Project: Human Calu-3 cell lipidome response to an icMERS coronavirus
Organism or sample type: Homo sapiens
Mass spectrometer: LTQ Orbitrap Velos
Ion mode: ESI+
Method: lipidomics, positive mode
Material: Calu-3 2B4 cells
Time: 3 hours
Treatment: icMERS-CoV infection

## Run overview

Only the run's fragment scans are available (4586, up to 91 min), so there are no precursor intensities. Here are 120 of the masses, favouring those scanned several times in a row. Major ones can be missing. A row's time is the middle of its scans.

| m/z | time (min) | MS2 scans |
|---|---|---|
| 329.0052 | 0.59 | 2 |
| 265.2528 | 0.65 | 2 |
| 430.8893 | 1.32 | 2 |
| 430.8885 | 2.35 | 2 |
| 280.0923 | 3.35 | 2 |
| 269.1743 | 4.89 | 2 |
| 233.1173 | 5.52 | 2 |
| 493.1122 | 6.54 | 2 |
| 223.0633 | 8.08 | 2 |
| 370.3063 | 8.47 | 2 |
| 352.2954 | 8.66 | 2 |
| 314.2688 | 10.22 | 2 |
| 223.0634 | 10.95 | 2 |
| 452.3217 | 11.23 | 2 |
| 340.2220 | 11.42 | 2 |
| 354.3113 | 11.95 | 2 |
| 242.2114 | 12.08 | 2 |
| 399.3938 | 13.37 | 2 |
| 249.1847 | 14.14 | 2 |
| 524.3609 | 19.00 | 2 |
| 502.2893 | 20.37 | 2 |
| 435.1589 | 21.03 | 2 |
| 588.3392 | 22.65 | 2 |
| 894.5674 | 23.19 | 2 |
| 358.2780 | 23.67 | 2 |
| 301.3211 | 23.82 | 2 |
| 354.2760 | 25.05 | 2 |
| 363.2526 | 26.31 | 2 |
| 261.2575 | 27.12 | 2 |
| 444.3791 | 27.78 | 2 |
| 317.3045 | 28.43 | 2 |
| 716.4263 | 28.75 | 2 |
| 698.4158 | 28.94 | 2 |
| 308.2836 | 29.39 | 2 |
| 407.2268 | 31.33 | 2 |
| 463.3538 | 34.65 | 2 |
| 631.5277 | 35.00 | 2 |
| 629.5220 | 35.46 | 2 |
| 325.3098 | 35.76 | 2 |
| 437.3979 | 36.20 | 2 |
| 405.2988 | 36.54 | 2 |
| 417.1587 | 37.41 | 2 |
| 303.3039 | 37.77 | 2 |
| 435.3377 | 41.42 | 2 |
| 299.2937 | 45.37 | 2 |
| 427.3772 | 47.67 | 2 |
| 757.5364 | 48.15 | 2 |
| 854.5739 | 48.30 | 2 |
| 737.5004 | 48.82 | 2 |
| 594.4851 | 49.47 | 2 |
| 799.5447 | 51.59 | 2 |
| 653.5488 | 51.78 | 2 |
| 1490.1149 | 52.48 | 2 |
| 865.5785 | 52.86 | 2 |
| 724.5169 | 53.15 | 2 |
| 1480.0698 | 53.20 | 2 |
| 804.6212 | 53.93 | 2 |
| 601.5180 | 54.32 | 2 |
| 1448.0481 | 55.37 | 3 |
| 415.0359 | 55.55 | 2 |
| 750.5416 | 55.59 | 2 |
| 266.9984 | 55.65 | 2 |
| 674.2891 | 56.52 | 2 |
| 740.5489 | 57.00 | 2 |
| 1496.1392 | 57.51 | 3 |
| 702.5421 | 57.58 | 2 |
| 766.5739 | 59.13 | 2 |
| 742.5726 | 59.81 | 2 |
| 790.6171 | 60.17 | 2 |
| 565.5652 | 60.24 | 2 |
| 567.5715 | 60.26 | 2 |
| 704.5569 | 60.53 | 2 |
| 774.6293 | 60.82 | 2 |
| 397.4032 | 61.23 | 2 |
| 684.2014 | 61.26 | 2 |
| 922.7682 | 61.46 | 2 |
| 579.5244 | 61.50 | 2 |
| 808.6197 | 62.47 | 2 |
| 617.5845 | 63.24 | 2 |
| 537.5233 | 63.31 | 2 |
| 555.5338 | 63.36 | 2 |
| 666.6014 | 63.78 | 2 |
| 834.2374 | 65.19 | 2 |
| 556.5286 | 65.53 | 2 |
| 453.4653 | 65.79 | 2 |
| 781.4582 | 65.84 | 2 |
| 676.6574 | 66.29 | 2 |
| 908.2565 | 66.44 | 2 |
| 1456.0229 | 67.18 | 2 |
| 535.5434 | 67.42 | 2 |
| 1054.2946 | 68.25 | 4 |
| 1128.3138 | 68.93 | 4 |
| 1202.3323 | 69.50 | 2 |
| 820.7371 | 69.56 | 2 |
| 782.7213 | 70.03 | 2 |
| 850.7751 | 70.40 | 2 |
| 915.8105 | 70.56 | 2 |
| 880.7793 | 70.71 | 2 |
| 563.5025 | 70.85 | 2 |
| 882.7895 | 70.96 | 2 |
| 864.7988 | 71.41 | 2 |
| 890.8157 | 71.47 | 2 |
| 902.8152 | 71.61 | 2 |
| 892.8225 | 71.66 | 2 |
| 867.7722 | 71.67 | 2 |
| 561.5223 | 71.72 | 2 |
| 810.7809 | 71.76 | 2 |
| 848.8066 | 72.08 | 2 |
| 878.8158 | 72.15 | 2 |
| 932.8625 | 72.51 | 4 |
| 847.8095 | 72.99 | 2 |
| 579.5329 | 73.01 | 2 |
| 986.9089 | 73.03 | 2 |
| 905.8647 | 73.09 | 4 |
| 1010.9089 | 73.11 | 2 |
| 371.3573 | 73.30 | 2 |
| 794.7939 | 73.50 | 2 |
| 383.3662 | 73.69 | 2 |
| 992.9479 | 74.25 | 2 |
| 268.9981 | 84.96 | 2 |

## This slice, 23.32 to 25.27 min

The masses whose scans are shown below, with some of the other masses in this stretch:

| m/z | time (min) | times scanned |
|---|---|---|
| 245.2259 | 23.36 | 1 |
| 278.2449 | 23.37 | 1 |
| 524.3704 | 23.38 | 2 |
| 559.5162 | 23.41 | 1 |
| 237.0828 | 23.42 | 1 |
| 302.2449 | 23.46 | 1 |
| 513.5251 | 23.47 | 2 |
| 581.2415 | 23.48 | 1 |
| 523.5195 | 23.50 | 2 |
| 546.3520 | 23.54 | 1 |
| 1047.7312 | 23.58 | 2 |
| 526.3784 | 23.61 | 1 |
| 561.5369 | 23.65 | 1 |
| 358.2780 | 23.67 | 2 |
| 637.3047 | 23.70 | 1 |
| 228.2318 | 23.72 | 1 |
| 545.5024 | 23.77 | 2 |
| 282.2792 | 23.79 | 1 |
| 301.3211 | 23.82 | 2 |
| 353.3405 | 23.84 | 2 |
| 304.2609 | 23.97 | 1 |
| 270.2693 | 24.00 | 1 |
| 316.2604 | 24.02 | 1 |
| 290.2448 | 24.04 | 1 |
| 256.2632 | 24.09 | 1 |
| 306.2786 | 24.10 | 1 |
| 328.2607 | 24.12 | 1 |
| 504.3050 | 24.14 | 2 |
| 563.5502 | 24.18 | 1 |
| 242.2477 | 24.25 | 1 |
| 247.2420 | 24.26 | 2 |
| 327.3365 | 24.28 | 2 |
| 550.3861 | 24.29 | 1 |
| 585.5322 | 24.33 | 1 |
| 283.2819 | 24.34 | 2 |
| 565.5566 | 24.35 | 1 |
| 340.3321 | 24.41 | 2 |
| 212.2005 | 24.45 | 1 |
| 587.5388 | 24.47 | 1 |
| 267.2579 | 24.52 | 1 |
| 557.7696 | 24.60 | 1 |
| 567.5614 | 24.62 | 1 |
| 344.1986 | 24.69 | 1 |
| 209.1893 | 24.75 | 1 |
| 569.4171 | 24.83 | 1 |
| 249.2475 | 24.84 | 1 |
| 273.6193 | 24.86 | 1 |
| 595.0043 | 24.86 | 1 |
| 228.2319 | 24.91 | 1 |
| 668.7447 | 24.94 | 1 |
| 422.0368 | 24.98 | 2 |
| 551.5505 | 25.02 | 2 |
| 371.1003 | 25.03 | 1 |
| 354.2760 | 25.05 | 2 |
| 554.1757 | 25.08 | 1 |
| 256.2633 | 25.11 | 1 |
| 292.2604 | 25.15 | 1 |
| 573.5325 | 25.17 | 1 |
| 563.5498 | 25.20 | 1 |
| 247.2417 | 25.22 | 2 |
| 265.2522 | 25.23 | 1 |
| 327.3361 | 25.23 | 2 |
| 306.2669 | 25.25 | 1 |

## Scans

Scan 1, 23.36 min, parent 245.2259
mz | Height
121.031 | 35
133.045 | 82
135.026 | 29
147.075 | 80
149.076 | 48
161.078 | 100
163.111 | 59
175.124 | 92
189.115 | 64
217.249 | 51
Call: The ion is C18H29+. A better scan would help confirm this. Some main peaks are unassigned, so the spectrum may be mixed.

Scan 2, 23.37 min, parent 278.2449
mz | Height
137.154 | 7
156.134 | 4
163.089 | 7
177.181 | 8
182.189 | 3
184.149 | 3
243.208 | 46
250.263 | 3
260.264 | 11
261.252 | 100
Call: Best ion formula, uncertain: C16H33NNaO+. Another ion of the same compound would help confirm this. Some main peaks are unassigned, so the spectrum may be mixed.

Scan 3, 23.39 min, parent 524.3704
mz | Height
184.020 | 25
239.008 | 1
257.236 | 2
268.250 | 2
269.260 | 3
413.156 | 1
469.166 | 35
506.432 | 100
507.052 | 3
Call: Best ion formula, uncertain: C26H55NO7P+. Some main peaks are unassigned, so the spectrum may be mixed.

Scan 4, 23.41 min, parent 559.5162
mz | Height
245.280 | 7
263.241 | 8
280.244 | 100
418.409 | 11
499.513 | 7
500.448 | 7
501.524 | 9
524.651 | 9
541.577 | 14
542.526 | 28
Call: Best ion formula, uncertain: C36H67N2O2+. A better scan would help confirm this. Some main peaks are unassigned, so the spectrum may be mixed.

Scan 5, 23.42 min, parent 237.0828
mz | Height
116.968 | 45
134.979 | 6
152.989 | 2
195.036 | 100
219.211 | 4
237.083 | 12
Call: Likely inorganic or metal-containing ion.

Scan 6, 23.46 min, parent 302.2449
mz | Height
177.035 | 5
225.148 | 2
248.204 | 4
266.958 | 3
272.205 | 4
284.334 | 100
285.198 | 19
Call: The ion is C18H33NNaO+. Another ion of the same compound would help confirm this.

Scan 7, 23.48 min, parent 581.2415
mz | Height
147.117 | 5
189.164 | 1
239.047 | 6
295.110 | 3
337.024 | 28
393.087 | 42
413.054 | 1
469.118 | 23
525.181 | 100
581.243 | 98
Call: Neutral losses: C4H8 to 525.181. Candidate ion formulas, none certain: C29H43O8P2+ 0.21.

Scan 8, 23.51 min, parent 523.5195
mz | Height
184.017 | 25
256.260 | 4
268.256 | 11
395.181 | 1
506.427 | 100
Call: Best ion formula, uncertain: C33H67N2O2+. A better scan would help confirm this. Some main peaks are unassigned, so the spectrum may be mixed.

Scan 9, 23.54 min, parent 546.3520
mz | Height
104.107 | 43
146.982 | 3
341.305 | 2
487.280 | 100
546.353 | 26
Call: Probably LPC 18:0, C26H54NO7P, as [M+Na]+.
Fragment ions:
  546.353 C26H54NNaO7P+ (precursor)
  487.280 C23H45NaO7P+ (loss of C3H9N)
  104.107 C5H14NO+

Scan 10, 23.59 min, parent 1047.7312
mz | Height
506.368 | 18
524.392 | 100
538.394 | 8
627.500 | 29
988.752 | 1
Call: Appears at about the same time as scan 9, and together they fit one molecule, C26H54NO7P, as [M+Na]+ there and [2M+H]+ here. So this ion is probably C52H109N2O14P2+.

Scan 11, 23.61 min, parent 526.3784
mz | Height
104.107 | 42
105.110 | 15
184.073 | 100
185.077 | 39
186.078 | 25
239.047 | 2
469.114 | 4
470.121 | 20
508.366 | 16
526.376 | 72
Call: Best ion formula, uncertain: C26H55NO7P+. The selected precursor is its M+2 isotope peak.

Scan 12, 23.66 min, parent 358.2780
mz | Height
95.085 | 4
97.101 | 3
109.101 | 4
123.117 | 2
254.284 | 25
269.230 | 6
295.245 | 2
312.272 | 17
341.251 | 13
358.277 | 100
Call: Likely formula C20H39NO2S ([M+H]+, ion C20H40NO2S+).
Fragment ions:
  358.277 C20H40NO2S+ (precursor)
  341.251 C20H37O2S+ (loss of NH3)
  312.272 C19H38NS+ (loss of CH2O2)
  295.245 C19H35S+ (loss of CH5NO2)
  269.230 C17H33S+ (loss of C3H7NO2)
  254.284 C17H36N+
  123.117 C9H15+
  109.101 C8H13+
  97.101 C7H13+
  95.085 C7H11+
Structure candidates for C20H39NO2S [M+H]+, most likely first:
  CCCCCCCCCCCCCCCCC1NC(C(=O)O)CS1 (in silico): 19%
  something else: 81%

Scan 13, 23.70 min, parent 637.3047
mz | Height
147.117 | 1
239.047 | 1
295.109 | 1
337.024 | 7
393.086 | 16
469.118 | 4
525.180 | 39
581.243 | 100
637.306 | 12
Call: Neutral losses: C4H8 to 581.243. Candidate ion formulas, none certain: C29H49O15+ 0.80. If right, neutral C29H48O15, [M+H]+. If C29H49O15+: assigned ions: 581.243 C25H41O15+, 525.180 C21H33O15+, 469.118 C17H25O15+, 393.086 C11H21O15+.

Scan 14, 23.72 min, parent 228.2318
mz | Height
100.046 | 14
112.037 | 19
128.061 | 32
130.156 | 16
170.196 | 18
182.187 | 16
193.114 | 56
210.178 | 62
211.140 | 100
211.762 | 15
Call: Best ion formula, uncertain: C14H30NO+. A better scan would help confirm this. Some main peaks are unassigned, so the spectrum may be mixed.

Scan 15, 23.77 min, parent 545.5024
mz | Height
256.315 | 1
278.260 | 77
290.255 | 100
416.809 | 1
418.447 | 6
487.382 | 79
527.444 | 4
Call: Best ion formula, uncertain: C33H66N2NaO2+. Another ion of the same compound would help confirm this.

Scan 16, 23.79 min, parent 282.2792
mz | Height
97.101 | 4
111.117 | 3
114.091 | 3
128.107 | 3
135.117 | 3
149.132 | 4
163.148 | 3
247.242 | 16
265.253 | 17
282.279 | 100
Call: A weak lead: FA 18:1 amide, C18H35NO, [M+H]+.
Fragment ions:
  282.279 C18H36NO+ (precursor)
  265.253 C18H33O+ (loss of NH3)
  247.242 C18H31+ (loss of H2O + NH3)
  149.132 C11H17+
  135.117 C10H15+
  128.107 C7H14NO+
  114.091 C6H12NO+
  111.117 C8H15+
  97.101 C7H13+

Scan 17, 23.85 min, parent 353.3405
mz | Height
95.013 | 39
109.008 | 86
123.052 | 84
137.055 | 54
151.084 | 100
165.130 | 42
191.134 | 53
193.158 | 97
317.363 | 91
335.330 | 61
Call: Best ion formula, uncertain: C23H45O2+. Some main peaks are unassigned, so the spectrum may be mixed.

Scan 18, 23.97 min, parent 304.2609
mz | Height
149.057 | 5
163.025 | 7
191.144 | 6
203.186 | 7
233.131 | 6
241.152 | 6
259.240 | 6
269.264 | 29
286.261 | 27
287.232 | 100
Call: Best ion formula, uncertain: C18H35NNaO+. Another ion of the same compound would help confirm this.

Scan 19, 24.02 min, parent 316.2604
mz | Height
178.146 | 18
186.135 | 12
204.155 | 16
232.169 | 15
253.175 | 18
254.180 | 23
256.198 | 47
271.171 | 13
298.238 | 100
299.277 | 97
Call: The ion is C19H35NNaO+. Another ion of the same compound would help confirm this. Some main peaks are unassigned, so the spectrum may be mixed.

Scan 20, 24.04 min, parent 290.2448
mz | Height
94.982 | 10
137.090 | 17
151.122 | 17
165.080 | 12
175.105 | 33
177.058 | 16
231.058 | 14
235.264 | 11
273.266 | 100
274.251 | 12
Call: Best ion formula, uncertain: C17H33NNaO+. Another ion of the same compound would help confirm this. Some main peaks are unassigned, so the spectrum may be mixed.

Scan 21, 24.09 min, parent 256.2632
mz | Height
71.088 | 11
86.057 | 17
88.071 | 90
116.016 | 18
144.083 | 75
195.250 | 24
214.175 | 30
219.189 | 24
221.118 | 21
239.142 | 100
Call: Best ion formula, uncertain: C16H34NO+. A better scan would help confirm this.

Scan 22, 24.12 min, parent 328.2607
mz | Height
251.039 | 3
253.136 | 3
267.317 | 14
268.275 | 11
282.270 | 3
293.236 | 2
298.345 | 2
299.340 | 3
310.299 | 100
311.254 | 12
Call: The ion is C20H35NNaO+. Another ion of the same compound would help confirm this. Some main peaks are unassigned, so the spectrum may be mixed.

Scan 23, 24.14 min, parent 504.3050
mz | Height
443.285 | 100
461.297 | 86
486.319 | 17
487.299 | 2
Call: The ion is C23H48NNaO7P+. A better scan would help confirm this.

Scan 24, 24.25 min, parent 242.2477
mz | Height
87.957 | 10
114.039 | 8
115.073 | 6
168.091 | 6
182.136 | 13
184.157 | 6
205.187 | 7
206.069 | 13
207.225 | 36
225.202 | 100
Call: Best ion formula, uncertain: C15H32NO+. A better scan would help confirm this. Some main peaks are unassigned, so the spectrum may be mixed.

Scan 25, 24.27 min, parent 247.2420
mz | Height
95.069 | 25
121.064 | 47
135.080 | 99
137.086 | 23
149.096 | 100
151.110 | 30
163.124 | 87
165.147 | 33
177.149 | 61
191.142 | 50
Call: The ion is C18H31+. A better scan would help confirm this. Some main peaks are unassigned, so the spectrum may be mixed.

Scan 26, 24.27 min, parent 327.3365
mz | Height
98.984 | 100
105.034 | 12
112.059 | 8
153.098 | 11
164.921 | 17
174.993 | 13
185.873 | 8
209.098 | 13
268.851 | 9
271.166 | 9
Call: Best ion formula, uncertain: C20H43N2O+. Another ion of the same compound would help confirm this.

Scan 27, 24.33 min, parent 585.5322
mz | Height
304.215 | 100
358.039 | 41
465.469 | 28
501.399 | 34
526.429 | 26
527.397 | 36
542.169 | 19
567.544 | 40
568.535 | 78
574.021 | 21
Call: The ion is C36H70N2NaO2+. Another ion of the same compound would help confirm this.

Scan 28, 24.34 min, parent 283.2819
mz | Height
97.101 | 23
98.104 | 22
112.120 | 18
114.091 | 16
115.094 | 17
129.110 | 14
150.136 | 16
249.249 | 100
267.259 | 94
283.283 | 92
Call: The ion is C18H36NO+. The selected precursor is its M+1 isotope peak.

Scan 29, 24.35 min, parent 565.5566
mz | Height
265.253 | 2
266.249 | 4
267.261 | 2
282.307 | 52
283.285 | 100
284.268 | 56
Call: Best ion formula, uncertain: C36H71N2O2+. The selected precursor is its M+2 isotope peak.

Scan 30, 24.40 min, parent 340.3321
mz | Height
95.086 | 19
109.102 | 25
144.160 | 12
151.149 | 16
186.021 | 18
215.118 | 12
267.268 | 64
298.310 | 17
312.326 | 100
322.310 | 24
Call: Candidate ion formulas, none certain: C20H42N3O+ 0.54. If right, neutral C20H41N3O, [M+H]+. If C20H42N3O+: assigned product ions: 298.310 C19H40NO+, 267.268 C18H35O+, 109.102 C8H13+, 95.086 C7H11+.

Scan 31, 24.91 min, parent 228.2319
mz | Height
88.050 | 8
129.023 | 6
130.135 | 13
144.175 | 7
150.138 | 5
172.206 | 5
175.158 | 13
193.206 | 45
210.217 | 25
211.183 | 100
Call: Best ion formula, uncertain: C14H30NO+. Some main peaks are unassigned, so the spectrum may be mixed.

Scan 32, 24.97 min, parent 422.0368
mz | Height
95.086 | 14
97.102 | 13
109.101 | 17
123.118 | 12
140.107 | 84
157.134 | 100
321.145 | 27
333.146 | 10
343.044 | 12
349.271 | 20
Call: Fragments with one fitting formula: 157.134 C8H17N2O+, 140.107 C8H14NO+, 109.101 C8H13+, 97.102 C7H13+, 95.086 C7H11+.

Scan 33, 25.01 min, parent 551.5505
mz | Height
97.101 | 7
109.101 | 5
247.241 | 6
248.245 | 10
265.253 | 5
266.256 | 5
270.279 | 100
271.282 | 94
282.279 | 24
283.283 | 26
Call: Best ion formula, uncertain: C35H71N2O2+.
Fragment ions:
  282.279 C18H36NO+
  270.279 C17H36NO+
  265.253 C18H33O+
  247.241 C18H31+
  109.101 C8H13+
  97.101 C7H13+
Structure candidates for C35H70N2O2 [M+H]+, most likely first:
  N-[(heptadecanoylamino)methyl]heptadecanamide, CCCCCCCCCCCCCCCCC(=O)NCNC(=O)CCCCCCCCCCCCCCCC: 50%
  something else: 50%

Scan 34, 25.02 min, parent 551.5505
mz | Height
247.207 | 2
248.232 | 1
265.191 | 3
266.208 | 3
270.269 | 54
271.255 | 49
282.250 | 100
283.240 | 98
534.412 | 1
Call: The ion is C35H71N2O2+. A better scan would help confirm this. Some main peaks are unassigned, so the spectrum may be mixed.

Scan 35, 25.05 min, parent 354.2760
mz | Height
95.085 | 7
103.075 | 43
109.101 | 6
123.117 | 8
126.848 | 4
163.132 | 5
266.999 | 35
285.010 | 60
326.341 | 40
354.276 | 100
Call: The ion is C22H37NNaO+. Another ion of the same compound would help confirm this. Some main peaks are unassigned, so the spectrum may be mixed.

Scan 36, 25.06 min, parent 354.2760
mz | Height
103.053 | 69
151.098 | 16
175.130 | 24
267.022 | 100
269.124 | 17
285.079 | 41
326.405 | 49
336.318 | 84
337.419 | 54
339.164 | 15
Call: The ion is C22H37NNaO+. Another ion of the same compound would help confirm this. Some main peaks are unassigned, so the spectrum may be mixed.

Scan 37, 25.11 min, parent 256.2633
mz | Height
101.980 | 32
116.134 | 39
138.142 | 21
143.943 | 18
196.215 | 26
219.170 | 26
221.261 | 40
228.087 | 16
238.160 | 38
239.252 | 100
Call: Best ion formula, uncertain: C16H34NO+. A better scan would help confirm this. Some main peaks are unassigned, so the spectrum may be mixed.

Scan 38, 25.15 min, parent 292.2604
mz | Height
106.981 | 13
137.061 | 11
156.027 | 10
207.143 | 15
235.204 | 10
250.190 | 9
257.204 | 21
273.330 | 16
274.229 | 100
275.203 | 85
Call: Best ion formula, uncertain: C17H35NNaO+. Another ion of the same compound would help confirm this. Some main peaks are unassigned, so the spectrum may be mixed.

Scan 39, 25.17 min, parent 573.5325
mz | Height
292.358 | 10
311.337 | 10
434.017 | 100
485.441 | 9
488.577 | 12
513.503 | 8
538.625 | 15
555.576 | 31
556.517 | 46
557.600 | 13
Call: The ion is C35H70N2NaO2+. Another ion of the same compound would help confirm this. Some main peaks are unassigned, so the spectrum may be mixed.

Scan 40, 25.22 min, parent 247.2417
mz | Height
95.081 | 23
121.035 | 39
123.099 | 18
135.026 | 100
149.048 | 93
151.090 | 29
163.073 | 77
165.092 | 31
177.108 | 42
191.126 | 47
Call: The ion is C18H31+. A better scan would help confirm this. Some main peaks are unassigned, so the spectrum may be mixed.

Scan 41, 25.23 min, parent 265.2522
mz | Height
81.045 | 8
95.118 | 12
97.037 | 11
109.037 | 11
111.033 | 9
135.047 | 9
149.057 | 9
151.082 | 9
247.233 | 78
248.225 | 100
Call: The ion is C18H33O+. A better scan would help confirm this.

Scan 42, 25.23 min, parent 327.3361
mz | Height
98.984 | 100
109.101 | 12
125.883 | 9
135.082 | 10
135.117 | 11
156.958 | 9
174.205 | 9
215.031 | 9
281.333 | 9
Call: The ion is C20H43N2O+. A better scan would help confirm this.

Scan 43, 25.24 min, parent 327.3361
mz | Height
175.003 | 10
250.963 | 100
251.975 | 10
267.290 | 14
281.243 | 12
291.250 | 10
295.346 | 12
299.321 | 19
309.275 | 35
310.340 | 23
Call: The ion is C20H43N2O+. A better scan would help confirm this. Some main peaks are unassigned, so the spectrum may be mixed.

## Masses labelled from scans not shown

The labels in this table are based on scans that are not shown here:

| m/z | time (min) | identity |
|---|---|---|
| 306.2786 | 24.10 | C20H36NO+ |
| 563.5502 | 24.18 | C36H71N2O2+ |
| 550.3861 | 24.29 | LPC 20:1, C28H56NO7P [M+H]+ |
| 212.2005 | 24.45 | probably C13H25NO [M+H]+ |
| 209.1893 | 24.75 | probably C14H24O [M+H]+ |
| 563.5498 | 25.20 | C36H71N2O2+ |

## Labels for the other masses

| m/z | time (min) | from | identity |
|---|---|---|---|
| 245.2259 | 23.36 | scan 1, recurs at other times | probably C18H29+ (the spectrum may be mixed) (perhaps background, or a peak's tail) |
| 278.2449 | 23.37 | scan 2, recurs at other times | tentatively C16H33NNaO+ (the spectrum may be mixed) (perhaps background, or a peak's tail) |
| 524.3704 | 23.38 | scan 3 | tentatively C26H55NO7P+ (the spectrum may be mixed) |
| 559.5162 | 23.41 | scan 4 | tentatively C36H67N2O2+ (the spectrum may be mixed) |
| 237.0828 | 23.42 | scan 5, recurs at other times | probably an inorganic or metal-containing ion (perhaps background, or a peak's tail) |
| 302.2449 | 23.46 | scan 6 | probably C18H33NNaO+ |
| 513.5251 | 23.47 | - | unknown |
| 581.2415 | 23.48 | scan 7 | unknown |
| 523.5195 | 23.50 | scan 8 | tentatively C33H67N2O2+ (the spectrum may be mixed) |
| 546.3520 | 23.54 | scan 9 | likely LPC 18:0, C26H54NO7P [M+Na]+ |
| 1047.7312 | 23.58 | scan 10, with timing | probably [2M+H]+ of the molecule that gives 546.3520 (likely LPC 18:0) |
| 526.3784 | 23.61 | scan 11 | perhaps an isotope peak of C26H55NO7P+ |
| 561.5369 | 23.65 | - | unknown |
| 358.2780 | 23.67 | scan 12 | probably C20H39NO2S [M+H]+ |
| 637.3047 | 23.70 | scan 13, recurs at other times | unknown (perhaps background, or a peak's tail) |
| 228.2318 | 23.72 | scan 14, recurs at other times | tentatively C14H30NO+ (the spectrum may be mixed) (perhaps background, or a peak's tail) |
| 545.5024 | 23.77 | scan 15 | tentatively C33H66N2NaO2+ |
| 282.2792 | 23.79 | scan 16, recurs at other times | tentatively FA 18:1 amide, C18H35NO [M+H]+, usually a lab contaminant (perhaps background, or a peak's tail) |
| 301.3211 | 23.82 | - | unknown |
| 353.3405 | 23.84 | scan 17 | tentatively C23H45O2+ (the spectrum may be mixed) |
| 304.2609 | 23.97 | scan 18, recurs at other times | tentatively C18H35NNaO+ (perhaps background, or a peak's tail) |
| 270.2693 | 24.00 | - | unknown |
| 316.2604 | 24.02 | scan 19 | probably C19H35NNaO+ (the spectrum may be mixed) |
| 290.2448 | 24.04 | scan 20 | tentatively C17H33NNaO+ (the spectrum may be mixed) |
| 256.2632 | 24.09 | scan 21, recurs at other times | tentatively C16H34NO+ (perhaps background, or a peak's tail) |
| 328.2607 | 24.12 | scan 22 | probably C20H35NNaO+ (the spectrum may be mixed) |
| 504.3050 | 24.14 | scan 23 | probably C23H48NNaO7P+ |
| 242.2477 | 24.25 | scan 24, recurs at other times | tentatively C15H32NO+ (the spectrum may be mixed) (perhaps background, or a peak's tail) |
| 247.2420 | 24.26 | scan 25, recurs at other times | probably C18H31+ (the spectrum may be mixed) (perhaps background, or a peak's tail) |
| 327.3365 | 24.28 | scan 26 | tentatively C20H43N2O+ |
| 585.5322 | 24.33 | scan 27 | probably C36H70N2NaO2+ |
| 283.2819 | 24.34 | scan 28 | perhaps an isotope peak of C18H36NO+ |
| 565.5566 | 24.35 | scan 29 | perhaps an isotope peak of C36H71N2O2+ |
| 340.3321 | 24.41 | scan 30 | unknown |
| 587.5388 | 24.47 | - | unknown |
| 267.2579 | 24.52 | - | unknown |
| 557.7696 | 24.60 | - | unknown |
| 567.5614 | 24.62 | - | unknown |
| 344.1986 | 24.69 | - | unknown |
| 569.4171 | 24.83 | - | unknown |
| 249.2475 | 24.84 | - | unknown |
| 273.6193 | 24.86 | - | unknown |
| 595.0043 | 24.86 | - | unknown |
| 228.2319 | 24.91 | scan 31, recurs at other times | tentatively C14H30NO+ (the spectrum may be mixed) (perhaps background, or a peak's tail) |
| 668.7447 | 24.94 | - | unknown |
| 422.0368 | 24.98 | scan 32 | unknown |
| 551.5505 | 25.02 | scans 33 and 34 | tentatively C35H71N2O2+ |
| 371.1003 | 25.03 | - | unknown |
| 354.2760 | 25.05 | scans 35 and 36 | probably C22H37NNaO+ (the spectrum may be mixed) |
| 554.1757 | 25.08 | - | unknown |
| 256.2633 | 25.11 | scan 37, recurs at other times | tentatively C16H34NO+ (the spectrum may be mixed) (perhaps background, or a peak's tail) |
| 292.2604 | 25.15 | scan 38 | tentatively C17H35NNaO+ (the spectrum may be mixed) |
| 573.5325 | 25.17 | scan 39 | probably C35H70N2NaO2+ (the spectrum may be mixed) |
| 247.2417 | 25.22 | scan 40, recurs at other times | probably C18H31+ (the spectrum may be mixed) (perhaps background, or a peak's tail) |
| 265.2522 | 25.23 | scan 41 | probably C18H33O+ |
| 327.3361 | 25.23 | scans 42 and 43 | probably C20H43N2O+ |
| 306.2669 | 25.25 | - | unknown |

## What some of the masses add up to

- At 23.54 min, 2 masses probably come from one molecule, likely LPC 18:0 (C26H54NO7P): 546.3520 [M+Na]+ and 1047.7312 [2M+H]+.